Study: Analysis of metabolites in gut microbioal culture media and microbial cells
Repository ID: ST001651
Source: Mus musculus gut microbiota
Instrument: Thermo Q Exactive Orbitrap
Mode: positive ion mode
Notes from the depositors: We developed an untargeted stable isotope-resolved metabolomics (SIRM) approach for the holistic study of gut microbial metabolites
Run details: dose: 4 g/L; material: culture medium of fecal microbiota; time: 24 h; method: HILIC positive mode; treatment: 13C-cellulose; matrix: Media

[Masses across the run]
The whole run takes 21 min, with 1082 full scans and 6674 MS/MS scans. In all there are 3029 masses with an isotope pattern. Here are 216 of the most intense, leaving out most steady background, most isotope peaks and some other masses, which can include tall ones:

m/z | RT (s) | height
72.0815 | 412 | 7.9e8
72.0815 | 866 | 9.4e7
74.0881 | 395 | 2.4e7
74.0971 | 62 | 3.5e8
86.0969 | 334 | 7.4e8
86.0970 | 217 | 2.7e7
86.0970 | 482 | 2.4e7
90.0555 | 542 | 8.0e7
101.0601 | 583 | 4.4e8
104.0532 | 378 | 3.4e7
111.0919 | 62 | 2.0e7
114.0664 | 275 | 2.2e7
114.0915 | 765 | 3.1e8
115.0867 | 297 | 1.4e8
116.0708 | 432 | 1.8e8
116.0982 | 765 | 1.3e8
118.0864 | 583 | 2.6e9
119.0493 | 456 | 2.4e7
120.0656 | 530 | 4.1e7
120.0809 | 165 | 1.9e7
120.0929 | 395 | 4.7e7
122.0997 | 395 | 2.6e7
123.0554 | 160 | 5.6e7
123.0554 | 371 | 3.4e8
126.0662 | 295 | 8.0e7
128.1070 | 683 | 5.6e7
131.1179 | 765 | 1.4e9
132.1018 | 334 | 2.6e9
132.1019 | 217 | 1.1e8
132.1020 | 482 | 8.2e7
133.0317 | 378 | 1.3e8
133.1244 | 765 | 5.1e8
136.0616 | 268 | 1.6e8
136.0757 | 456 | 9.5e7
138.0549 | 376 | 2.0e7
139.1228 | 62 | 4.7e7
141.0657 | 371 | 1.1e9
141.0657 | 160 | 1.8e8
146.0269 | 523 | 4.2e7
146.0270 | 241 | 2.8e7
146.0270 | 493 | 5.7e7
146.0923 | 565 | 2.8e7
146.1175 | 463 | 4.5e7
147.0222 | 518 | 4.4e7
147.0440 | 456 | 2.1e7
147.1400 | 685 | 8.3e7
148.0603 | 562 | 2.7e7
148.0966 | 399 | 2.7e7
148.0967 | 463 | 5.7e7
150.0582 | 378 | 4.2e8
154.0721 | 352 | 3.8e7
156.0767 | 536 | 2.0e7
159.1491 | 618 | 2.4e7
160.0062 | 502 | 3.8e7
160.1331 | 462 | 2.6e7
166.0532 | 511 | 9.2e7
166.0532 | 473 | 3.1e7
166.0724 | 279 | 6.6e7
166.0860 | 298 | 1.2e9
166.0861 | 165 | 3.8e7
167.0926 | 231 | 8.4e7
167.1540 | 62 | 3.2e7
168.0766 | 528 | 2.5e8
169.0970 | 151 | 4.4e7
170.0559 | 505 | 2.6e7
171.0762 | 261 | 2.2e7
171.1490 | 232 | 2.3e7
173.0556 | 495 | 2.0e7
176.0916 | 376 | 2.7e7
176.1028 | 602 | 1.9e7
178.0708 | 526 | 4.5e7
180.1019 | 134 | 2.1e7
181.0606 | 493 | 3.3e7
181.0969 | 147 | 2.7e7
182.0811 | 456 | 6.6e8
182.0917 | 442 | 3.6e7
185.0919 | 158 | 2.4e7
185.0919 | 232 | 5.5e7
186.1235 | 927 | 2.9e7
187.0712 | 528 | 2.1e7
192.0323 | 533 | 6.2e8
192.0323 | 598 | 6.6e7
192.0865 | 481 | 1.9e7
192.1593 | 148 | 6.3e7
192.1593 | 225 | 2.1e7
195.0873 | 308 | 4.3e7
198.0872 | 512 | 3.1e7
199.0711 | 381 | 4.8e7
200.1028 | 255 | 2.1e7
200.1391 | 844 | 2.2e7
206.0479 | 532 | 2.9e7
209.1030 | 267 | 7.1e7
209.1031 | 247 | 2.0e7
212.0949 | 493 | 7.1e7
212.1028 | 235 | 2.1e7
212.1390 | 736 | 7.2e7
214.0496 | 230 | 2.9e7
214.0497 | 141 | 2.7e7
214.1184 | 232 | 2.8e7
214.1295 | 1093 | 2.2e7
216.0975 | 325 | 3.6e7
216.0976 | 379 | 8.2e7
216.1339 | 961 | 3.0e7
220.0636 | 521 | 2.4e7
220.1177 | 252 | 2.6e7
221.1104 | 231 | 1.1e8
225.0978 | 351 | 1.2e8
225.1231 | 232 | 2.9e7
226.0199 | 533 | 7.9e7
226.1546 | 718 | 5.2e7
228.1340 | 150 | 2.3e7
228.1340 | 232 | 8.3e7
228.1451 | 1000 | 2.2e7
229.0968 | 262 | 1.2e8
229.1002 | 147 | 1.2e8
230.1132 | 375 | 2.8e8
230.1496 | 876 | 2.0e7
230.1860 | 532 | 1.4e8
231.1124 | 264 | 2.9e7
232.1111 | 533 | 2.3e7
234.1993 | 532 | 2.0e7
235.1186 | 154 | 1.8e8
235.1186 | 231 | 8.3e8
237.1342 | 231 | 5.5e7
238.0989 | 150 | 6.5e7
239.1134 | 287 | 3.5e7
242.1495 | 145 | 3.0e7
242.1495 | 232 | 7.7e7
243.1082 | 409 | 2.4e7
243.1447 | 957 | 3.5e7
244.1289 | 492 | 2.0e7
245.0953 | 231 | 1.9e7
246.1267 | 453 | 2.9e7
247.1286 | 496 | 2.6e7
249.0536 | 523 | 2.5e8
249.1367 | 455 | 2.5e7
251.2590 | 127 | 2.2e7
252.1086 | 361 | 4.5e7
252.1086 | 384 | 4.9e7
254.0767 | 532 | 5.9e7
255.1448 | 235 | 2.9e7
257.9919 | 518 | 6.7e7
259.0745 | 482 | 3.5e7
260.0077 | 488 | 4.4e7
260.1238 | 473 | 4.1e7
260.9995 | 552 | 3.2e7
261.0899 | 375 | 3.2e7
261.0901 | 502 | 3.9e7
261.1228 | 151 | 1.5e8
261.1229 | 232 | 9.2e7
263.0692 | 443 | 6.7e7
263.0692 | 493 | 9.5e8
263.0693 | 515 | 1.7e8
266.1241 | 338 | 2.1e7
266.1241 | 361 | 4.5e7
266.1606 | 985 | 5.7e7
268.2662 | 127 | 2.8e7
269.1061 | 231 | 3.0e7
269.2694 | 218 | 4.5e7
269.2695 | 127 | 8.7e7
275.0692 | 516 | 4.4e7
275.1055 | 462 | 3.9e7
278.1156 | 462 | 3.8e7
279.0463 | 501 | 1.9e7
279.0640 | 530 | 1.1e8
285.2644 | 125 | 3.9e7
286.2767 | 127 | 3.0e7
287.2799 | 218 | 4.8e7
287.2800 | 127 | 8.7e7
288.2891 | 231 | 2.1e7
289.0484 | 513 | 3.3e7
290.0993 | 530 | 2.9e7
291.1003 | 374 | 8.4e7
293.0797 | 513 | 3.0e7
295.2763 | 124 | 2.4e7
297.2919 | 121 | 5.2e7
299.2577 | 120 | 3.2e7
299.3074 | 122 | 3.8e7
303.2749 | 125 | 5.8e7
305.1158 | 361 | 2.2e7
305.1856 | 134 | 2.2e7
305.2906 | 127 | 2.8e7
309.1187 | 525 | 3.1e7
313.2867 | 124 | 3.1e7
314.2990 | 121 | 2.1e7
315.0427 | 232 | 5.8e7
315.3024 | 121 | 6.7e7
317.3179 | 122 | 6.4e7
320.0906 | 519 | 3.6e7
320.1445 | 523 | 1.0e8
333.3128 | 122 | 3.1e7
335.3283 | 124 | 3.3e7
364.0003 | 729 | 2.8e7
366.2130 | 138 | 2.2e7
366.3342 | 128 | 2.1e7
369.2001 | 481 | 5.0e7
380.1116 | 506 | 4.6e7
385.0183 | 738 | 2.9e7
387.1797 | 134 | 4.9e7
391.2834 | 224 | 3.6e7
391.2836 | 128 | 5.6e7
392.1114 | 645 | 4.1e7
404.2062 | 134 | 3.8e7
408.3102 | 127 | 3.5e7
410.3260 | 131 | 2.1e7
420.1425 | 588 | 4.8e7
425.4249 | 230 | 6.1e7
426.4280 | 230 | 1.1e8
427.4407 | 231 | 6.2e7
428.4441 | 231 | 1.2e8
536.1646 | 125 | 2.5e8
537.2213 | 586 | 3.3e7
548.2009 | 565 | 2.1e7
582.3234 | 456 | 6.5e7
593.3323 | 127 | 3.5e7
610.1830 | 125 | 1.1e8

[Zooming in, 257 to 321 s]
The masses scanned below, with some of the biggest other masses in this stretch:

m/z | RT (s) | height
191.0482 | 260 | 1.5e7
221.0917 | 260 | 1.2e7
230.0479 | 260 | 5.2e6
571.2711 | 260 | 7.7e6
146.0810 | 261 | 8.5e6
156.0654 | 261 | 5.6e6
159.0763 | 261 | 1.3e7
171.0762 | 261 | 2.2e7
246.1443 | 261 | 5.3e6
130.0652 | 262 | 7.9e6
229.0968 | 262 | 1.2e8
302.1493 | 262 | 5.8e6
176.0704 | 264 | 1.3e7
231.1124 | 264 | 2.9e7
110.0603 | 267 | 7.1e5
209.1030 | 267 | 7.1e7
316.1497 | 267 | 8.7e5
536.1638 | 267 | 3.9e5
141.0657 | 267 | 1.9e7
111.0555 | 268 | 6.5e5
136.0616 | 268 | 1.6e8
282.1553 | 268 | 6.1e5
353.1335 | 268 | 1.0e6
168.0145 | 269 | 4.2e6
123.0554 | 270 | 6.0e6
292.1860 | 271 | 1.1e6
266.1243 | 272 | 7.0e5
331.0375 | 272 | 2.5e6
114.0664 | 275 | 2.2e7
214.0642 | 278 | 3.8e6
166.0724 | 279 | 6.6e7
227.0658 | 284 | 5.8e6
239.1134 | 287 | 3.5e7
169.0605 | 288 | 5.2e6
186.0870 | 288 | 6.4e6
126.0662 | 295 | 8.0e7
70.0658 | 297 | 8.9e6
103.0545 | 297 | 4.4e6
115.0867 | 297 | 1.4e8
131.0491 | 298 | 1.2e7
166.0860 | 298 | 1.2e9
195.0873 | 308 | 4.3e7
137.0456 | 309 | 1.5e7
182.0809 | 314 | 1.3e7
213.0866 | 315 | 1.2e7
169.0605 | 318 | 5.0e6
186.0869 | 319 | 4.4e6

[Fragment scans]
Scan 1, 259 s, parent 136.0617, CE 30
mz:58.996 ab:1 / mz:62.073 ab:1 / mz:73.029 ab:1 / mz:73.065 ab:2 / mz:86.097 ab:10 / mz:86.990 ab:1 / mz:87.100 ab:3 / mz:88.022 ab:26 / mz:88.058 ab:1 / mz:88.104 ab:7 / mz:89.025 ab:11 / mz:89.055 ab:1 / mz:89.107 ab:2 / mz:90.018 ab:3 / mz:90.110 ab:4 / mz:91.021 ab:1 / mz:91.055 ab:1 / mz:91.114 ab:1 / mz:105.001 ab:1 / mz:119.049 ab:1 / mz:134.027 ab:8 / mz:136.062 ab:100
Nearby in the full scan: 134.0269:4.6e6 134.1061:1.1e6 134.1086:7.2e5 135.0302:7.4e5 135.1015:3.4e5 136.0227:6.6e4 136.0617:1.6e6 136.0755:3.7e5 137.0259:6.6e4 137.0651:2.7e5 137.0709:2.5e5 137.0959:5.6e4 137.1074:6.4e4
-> Best ion formula, uncertain: C5H6N5+.

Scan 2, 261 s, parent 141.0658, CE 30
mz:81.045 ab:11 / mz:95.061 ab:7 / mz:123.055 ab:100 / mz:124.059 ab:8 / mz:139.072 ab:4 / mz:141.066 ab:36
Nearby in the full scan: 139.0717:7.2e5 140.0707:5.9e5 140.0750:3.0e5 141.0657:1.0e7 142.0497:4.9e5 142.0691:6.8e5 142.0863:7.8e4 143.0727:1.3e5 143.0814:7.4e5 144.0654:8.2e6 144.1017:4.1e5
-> [M+H]+ of C6H8N2O2; best candidate, uncertain: imidazole propionate, O=C(O)CCc1c[nH]cn1. (p = 0.52).
Structure candidates for C6H8N2O2 [M+H]+, most likely first:
imidazole propionate, O=C(O)CCc1c[nH]cn1, p=0.52
2-(1,2-dihydropyrazin-2-yl)acetic acid, O=C(O)CC1C=NC=CN1, p=0.05
not listed, p=0.43

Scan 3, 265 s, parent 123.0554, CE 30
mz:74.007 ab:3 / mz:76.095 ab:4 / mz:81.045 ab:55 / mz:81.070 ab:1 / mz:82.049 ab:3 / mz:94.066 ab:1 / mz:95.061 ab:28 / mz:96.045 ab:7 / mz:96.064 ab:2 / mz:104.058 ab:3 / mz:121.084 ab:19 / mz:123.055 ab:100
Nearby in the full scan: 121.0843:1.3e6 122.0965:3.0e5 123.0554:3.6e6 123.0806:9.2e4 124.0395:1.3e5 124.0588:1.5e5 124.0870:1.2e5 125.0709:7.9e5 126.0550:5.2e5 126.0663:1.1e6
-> C6H7N2O+; most likely C6H6N2O as [M+H]+. No structure assigned. (p = 0.87)

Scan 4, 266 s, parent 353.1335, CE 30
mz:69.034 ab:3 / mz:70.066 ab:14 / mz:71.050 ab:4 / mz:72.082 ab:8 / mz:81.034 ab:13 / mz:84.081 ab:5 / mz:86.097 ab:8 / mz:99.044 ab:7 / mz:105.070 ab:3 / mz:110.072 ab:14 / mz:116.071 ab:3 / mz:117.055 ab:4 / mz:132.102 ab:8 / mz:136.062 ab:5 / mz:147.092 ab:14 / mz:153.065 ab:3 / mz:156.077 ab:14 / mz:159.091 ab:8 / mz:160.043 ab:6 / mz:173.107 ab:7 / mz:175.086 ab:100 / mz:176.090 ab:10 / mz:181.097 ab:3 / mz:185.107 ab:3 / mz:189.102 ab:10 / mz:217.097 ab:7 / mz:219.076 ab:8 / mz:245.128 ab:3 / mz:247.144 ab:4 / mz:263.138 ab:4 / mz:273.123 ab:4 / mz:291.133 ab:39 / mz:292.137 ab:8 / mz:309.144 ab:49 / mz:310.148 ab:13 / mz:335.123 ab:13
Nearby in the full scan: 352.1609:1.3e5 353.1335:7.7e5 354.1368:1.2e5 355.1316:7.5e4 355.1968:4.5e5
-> C16H21N2O7+; most likely C16H20N2O7 as [M+H]+. No structure assigned. (p = 0.86).
Structure candidates for C16H20N2O7 [M+H]+, most likely first:
Cc1cc2nc(C(=O)O)c(=O)n(CC(O)C(O)C(O)CO)c2cc1C, p=0.50
not listed, p=0.50

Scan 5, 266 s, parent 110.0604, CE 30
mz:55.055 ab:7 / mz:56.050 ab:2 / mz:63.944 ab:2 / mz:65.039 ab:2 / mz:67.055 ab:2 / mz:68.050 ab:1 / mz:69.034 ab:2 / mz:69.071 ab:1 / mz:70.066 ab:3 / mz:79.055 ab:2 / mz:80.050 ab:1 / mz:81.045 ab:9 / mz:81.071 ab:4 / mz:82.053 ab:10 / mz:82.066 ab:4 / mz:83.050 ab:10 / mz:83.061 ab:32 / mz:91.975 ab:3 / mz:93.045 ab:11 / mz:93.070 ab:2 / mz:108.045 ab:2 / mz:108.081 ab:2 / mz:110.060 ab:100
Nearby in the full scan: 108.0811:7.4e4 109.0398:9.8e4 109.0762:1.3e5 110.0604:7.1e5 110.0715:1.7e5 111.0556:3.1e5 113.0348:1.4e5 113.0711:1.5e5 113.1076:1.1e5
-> The ion is C6H8NO+. Another ion of the same compound would help confirm this.

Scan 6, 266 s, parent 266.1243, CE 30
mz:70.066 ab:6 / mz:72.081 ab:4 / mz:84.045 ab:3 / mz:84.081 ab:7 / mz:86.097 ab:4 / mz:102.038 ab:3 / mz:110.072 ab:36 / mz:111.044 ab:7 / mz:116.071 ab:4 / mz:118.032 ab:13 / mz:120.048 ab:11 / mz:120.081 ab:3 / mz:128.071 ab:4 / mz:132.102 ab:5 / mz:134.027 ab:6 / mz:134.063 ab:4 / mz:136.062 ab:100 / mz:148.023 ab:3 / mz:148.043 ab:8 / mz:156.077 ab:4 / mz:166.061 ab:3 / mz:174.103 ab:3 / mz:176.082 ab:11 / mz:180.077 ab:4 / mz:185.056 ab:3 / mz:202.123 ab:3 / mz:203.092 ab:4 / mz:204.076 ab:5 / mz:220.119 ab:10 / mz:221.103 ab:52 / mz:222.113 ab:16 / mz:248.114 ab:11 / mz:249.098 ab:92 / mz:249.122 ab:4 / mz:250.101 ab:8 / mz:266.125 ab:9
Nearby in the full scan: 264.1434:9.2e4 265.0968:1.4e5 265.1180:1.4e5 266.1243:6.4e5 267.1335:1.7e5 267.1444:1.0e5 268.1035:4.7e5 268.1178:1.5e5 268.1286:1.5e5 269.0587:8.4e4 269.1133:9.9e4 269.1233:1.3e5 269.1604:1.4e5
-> C11H16N5O3+; most likely C11H15N5O3 as [M+H]+. No structure assigned. (p = 0.82).
Structure candidates for C11H15N5O3 [M+H]+, most likely first:
NC(=O)C(Cc1cnc[nH]1)NC(=O)C1CCC(=O)N1, p=0.20
NC(=O)CCC1NC(=O)C(Cc2cnc[nH]2)NC1=O (in silico), p=0.03
not listed, p=0.77

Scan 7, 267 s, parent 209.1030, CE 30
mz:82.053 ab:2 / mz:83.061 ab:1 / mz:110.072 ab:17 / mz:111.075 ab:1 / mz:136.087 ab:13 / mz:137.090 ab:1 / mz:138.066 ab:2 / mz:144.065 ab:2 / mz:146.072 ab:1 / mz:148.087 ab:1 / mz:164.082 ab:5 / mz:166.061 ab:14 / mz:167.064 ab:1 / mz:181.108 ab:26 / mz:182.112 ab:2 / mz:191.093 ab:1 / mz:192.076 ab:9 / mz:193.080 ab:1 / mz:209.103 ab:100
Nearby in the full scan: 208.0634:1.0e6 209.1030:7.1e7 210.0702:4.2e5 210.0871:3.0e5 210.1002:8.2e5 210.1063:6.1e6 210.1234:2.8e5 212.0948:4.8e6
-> The ion is C9H13N4O2+. (p = 1.00)

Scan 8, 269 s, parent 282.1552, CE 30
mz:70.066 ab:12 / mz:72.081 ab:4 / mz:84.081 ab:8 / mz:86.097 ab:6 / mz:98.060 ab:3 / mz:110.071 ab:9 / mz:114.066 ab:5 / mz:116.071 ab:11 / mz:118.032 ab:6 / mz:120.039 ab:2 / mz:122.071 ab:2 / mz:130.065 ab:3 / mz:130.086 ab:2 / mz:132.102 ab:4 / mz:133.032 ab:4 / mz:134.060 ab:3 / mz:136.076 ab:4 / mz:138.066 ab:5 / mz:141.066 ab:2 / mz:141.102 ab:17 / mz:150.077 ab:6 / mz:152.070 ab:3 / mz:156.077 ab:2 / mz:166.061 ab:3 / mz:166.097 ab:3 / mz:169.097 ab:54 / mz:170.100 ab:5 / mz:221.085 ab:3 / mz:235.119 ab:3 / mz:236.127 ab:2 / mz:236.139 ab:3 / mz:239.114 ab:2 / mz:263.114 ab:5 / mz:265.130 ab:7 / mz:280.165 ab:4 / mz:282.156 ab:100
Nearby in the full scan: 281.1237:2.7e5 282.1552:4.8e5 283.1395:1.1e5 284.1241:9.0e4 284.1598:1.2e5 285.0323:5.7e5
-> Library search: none. Tentative formulas, best first: C12H20N5O3+, score 0.79. If right, neutral C12H19N5O3, [M+H]+. Losses from the precursor: NH3 to 265.130. Small ions: 138.066 C6H8N3O+, 116.071 C5H10NO2+, 86.097 C5H12N+, 84.081 C5H10N+, 70.066 C4H8N+. Commonly read as 70.066 (proline immonium), though other structures fit.

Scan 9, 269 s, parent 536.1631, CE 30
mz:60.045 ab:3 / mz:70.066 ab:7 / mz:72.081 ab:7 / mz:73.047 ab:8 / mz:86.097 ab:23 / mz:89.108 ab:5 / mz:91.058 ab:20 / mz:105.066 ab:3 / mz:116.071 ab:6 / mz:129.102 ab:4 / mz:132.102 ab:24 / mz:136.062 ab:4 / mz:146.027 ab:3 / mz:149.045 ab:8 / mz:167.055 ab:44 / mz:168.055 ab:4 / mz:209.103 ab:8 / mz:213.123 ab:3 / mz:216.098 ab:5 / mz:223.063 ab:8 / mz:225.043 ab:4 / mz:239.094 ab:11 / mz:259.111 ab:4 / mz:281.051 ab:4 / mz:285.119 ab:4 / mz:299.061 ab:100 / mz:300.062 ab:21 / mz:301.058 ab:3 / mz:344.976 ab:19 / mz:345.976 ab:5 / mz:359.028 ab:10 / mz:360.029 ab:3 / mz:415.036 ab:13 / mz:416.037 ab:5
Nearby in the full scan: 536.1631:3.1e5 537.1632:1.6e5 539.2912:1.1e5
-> Likely siloxane background ion. (p = 0.95)

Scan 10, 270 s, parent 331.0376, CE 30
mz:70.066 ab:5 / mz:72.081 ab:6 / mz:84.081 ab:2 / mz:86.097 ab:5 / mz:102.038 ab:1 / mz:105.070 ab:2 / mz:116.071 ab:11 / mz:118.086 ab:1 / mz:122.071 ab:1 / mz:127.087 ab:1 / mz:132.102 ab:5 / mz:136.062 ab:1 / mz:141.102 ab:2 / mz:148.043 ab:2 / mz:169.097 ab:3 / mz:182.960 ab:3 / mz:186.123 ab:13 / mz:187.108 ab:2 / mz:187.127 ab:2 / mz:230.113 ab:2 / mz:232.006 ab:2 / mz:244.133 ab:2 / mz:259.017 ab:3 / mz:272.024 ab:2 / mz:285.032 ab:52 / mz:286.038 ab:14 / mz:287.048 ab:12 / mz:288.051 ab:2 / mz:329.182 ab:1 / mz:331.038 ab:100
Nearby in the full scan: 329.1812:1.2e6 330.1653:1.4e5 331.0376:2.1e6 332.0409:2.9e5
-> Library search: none. Formula: undetermined. Losses from the precursor: CO2 to 287.048, CH2O2 to 285.032. Small ions: 116.071 C5H10NO2+, 86.097 C5H12N+, 72.081 C4H10N+, 70.066 C4H8N+.

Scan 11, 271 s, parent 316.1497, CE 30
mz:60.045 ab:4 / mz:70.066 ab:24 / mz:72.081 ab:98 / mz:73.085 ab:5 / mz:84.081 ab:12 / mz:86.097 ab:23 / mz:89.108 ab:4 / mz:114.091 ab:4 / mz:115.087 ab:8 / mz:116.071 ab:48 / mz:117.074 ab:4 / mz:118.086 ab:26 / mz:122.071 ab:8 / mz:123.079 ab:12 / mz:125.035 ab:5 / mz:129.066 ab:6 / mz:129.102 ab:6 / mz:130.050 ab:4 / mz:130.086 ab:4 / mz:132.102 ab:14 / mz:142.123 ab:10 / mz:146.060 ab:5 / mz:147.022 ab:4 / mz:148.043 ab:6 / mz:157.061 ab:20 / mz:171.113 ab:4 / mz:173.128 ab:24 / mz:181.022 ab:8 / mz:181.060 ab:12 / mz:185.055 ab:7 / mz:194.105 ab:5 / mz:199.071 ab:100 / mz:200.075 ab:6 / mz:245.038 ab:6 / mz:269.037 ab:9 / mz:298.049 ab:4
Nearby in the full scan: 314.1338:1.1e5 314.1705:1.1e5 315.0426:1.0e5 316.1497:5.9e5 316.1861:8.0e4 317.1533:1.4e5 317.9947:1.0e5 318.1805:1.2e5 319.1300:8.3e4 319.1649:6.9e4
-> C13H22N3O6+; most likely C13H21N3O6 as [M+H]+. No structure assigned. (p = 0.81)

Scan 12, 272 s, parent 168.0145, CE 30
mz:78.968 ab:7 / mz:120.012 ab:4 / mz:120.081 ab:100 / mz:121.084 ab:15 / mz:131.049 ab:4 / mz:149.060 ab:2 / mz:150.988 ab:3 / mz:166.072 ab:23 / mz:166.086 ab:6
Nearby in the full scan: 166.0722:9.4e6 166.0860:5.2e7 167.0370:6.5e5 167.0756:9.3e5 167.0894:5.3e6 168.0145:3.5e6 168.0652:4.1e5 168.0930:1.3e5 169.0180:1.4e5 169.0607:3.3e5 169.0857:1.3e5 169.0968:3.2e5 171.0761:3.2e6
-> Best ion formula, uncertain: C4H10NO2S2+. The call may need more than this one scan. Much of the strong signal is not assigned to this ion.

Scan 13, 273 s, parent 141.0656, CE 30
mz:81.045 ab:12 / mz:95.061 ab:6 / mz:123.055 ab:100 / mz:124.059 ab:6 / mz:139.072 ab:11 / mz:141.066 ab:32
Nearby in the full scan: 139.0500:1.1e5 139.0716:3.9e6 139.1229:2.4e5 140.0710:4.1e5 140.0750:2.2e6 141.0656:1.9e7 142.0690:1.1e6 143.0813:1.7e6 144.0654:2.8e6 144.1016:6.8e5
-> The ion is C6H9N2O2+. (p = 1.00)

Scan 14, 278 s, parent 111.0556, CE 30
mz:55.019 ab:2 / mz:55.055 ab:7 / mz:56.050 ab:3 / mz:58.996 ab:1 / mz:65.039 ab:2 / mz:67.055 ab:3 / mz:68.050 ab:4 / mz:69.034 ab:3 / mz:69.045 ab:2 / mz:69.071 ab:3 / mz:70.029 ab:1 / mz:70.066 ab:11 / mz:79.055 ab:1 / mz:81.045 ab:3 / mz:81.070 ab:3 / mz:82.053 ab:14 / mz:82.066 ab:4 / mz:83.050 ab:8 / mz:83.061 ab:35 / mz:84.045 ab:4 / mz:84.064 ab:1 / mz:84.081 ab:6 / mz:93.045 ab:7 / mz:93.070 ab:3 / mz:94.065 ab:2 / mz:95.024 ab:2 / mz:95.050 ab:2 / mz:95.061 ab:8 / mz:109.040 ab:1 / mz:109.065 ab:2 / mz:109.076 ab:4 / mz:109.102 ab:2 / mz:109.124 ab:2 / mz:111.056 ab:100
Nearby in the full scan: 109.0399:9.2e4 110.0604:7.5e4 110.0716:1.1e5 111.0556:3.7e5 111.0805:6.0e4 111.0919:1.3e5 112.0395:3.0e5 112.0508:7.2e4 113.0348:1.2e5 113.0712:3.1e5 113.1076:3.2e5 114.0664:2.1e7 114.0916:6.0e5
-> [M+H]+ of C5H6N2O; best candidate, uncertain: Imidazole-4-acetaldehyde, O=CCc1c[nH]cn1. (p = 0.63).
Structure candidates for C5H6N2O [M+H]+, most likely first:
Imidazole-4-acetaldehyde, O=CCc1c[nH]cn1, p=0.63
1,2-dihydropyrazine-2-carbaldehyde, O=CC1C=NC=CN1, p=0.04
not listed, p=0.33

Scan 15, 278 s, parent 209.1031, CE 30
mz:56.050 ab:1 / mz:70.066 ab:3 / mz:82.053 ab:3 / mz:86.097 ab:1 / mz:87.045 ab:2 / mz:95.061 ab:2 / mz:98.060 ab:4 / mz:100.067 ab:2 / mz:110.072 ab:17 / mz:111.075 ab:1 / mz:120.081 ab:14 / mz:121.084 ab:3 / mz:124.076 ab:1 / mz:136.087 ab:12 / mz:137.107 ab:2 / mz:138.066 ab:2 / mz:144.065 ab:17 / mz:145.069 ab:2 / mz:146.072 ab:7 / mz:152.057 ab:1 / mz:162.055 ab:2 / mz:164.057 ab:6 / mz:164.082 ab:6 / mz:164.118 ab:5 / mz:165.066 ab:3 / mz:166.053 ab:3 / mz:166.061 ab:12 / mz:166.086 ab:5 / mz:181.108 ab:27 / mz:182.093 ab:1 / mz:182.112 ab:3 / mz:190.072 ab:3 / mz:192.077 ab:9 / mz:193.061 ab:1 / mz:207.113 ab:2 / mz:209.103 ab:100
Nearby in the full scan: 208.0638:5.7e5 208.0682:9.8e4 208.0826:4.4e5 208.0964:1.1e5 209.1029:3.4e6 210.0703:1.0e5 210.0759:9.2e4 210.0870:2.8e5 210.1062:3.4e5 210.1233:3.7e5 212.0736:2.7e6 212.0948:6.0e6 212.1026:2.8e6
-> Best ion formula, uncertain: C9H13N4O2+. (p = 0.79)

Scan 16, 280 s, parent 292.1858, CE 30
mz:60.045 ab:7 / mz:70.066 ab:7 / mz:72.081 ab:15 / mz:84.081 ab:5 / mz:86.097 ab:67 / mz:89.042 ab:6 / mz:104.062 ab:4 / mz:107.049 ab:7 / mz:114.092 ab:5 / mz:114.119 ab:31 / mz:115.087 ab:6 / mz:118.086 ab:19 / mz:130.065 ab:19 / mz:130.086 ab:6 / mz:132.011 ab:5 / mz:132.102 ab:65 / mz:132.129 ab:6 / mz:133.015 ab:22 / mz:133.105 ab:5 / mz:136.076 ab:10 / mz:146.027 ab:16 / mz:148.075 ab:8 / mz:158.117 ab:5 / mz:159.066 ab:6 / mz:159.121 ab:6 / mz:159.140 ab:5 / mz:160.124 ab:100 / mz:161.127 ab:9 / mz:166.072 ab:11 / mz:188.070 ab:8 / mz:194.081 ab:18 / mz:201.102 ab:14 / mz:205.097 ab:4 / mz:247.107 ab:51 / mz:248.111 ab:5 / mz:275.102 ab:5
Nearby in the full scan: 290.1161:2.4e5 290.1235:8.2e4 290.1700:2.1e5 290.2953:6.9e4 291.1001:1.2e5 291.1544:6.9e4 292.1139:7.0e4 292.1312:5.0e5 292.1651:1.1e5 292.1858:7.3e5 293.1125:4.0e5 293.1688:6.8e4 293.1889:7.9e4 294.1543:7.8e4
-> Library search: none. Tentative formulas, best first: C12H26N3O5+, score 0.25. Small ions: 130.065 C9H8N+, 118.086 C5H12NO2+, 86.097 C5H12N+, 72.081 C4H10N+, 60.045 C2H6NO+. Commonly read as 130.065 (indole methylene), 86.097 (leucine or isoleucine immonium), though other structures fit.

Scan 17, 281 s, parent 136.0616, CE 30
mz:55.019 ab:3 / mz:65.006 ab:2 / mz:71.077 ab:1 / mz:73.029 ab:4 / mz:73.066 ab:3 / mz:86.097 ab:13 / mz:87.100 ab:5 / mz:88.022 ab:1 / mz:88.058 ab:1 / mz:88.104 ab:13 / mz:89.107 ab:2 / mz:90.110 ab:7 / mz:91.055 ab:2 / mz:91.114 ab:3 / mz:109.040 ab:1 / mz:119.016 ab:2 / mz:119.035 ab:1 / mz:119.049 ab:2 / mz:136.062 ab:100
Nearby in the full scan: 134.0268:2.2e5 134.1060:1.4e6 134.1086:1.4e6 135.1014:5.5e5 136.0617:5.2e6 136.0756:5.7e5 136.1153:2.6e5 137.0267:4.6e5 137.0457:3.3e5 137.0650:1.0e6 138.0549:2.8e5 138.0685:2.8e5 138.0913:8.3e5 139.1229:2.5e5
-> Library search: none. Formula: undetermined. Small ions: 109.040 C5H5N2O+, 91.055 C7H7+, 73.066 C4H9O+, 73.029 C3H5O2+.

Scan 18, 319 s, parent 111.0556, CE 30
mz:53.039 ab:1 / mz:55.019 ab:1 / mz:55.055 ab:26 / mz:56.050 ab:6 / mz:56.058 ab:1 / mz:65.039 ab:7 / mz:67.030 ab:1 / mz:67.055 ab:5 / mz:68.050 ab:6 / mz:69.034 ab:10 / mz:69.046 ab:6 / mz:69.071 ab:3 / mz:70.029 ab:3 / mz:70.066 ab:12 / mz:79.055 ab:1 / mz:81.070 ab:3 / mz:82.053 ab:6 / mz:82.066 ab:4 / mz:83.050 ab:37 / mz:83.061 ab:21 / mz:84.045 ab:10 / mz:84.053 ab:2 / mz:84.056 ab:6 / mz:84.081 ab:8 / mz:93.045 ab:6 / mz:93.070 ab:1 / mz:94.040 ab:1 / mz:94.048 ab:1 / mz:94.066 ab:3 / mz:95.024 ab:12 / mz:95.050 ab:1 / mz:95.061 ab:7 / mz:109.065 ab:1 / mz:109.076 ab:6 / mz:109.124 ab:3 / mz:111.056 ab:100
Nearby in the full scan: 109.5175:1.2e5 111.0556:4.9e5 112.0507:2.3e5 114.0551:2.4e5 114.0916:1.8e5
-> C5H7N2O+; most likely C5H6N2O as [M+H]+. No structure assigned. (p = 0.82)

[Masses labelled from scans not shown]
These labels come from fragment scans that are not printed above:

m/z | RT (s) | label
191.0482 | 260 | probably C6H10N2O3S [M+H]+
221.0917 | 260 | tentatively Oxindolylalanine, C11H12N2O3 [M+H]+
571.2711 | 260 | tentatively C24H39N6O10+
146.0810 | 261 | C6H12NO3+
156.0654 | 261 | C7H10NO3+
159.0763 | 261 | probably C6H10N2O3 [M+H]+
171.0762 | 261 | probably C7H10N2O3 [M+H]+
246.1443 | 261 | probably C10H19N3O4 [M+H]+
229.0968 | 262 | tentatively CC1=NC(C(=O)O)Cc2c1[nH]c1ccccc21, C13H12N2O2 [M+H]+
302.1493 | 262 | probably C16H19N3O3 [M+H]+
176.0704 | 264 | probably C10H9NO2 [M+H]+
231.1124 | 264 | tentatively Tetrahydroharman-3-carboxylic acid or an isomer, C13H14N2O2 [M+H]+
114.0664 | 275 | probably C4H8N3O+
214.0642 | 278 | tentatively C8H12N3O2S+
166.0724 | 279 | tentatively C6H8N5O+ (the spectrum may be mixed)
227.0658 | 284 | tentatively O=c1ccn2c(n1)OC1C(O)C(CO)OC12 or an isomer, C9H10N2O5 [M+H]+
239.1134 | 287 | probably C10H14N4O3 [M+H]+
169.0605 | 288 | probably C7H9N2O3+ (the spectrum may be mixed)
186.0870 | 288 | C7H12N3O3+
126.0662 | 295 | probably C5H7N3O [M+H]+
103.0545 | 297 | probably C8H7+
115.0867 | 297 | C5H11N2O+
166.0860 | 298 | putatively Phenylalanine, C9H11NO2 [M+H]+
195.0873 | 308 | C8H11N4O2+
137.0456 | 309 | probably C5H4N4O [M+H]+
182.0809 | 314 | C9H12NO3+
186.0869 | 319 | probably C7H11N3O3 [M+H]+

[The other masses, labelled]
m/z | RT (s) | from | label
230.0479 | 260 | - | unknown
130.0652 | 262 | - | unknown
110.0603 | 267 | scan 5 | probably C6H8NO+
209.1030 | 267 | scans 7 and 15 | C9H13N4O2+
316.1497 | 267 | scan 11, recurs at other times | probably C13H21N3O6 [M+H]+ (perhaps background, or a peak's tail)
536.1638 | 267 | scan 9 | probably a siloxane background ion
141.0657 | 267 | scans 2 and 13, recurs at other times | tentatively imidazole propionate, C6H8N2O2 [M+H]+ (perhaps background, or a peak's tail)
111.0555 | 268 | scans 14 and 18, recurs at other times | tentatively Imidazole-4-acetaldehyde, C5H6N2O [M+H]+ (perhaps background, or a peak's tail)
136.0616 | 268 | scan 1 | tentatively C5H6N5+
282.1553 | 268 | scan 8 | unknown
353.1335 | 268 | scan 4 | probably C16H20N2O7 [M+H]+
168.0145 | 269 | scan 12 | tentatively C4H10NO2S2+ (the spectrum may be mixed)
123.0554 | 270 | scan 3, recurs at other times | probably C6H6N2O [M+H]+ (perhaps background, or a peak's tail)
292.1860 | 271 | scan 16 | unknown
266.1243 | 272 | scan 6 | probably C11H15N5O3 [M+H]+
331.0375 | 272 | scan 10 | unknown
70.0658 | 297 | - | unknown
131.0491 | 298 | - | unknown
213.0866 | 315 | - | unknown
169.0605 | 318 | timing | probably [M+H-NH3]+ of the molecule that gives 186.0869 (C7H11N3O3)

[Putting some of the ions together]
- At 319 s, 2 masses probably come from one molecule, C7H11N3O3: 186.0869 [M+H]+ and 169.0605 [M+H-NH3]+.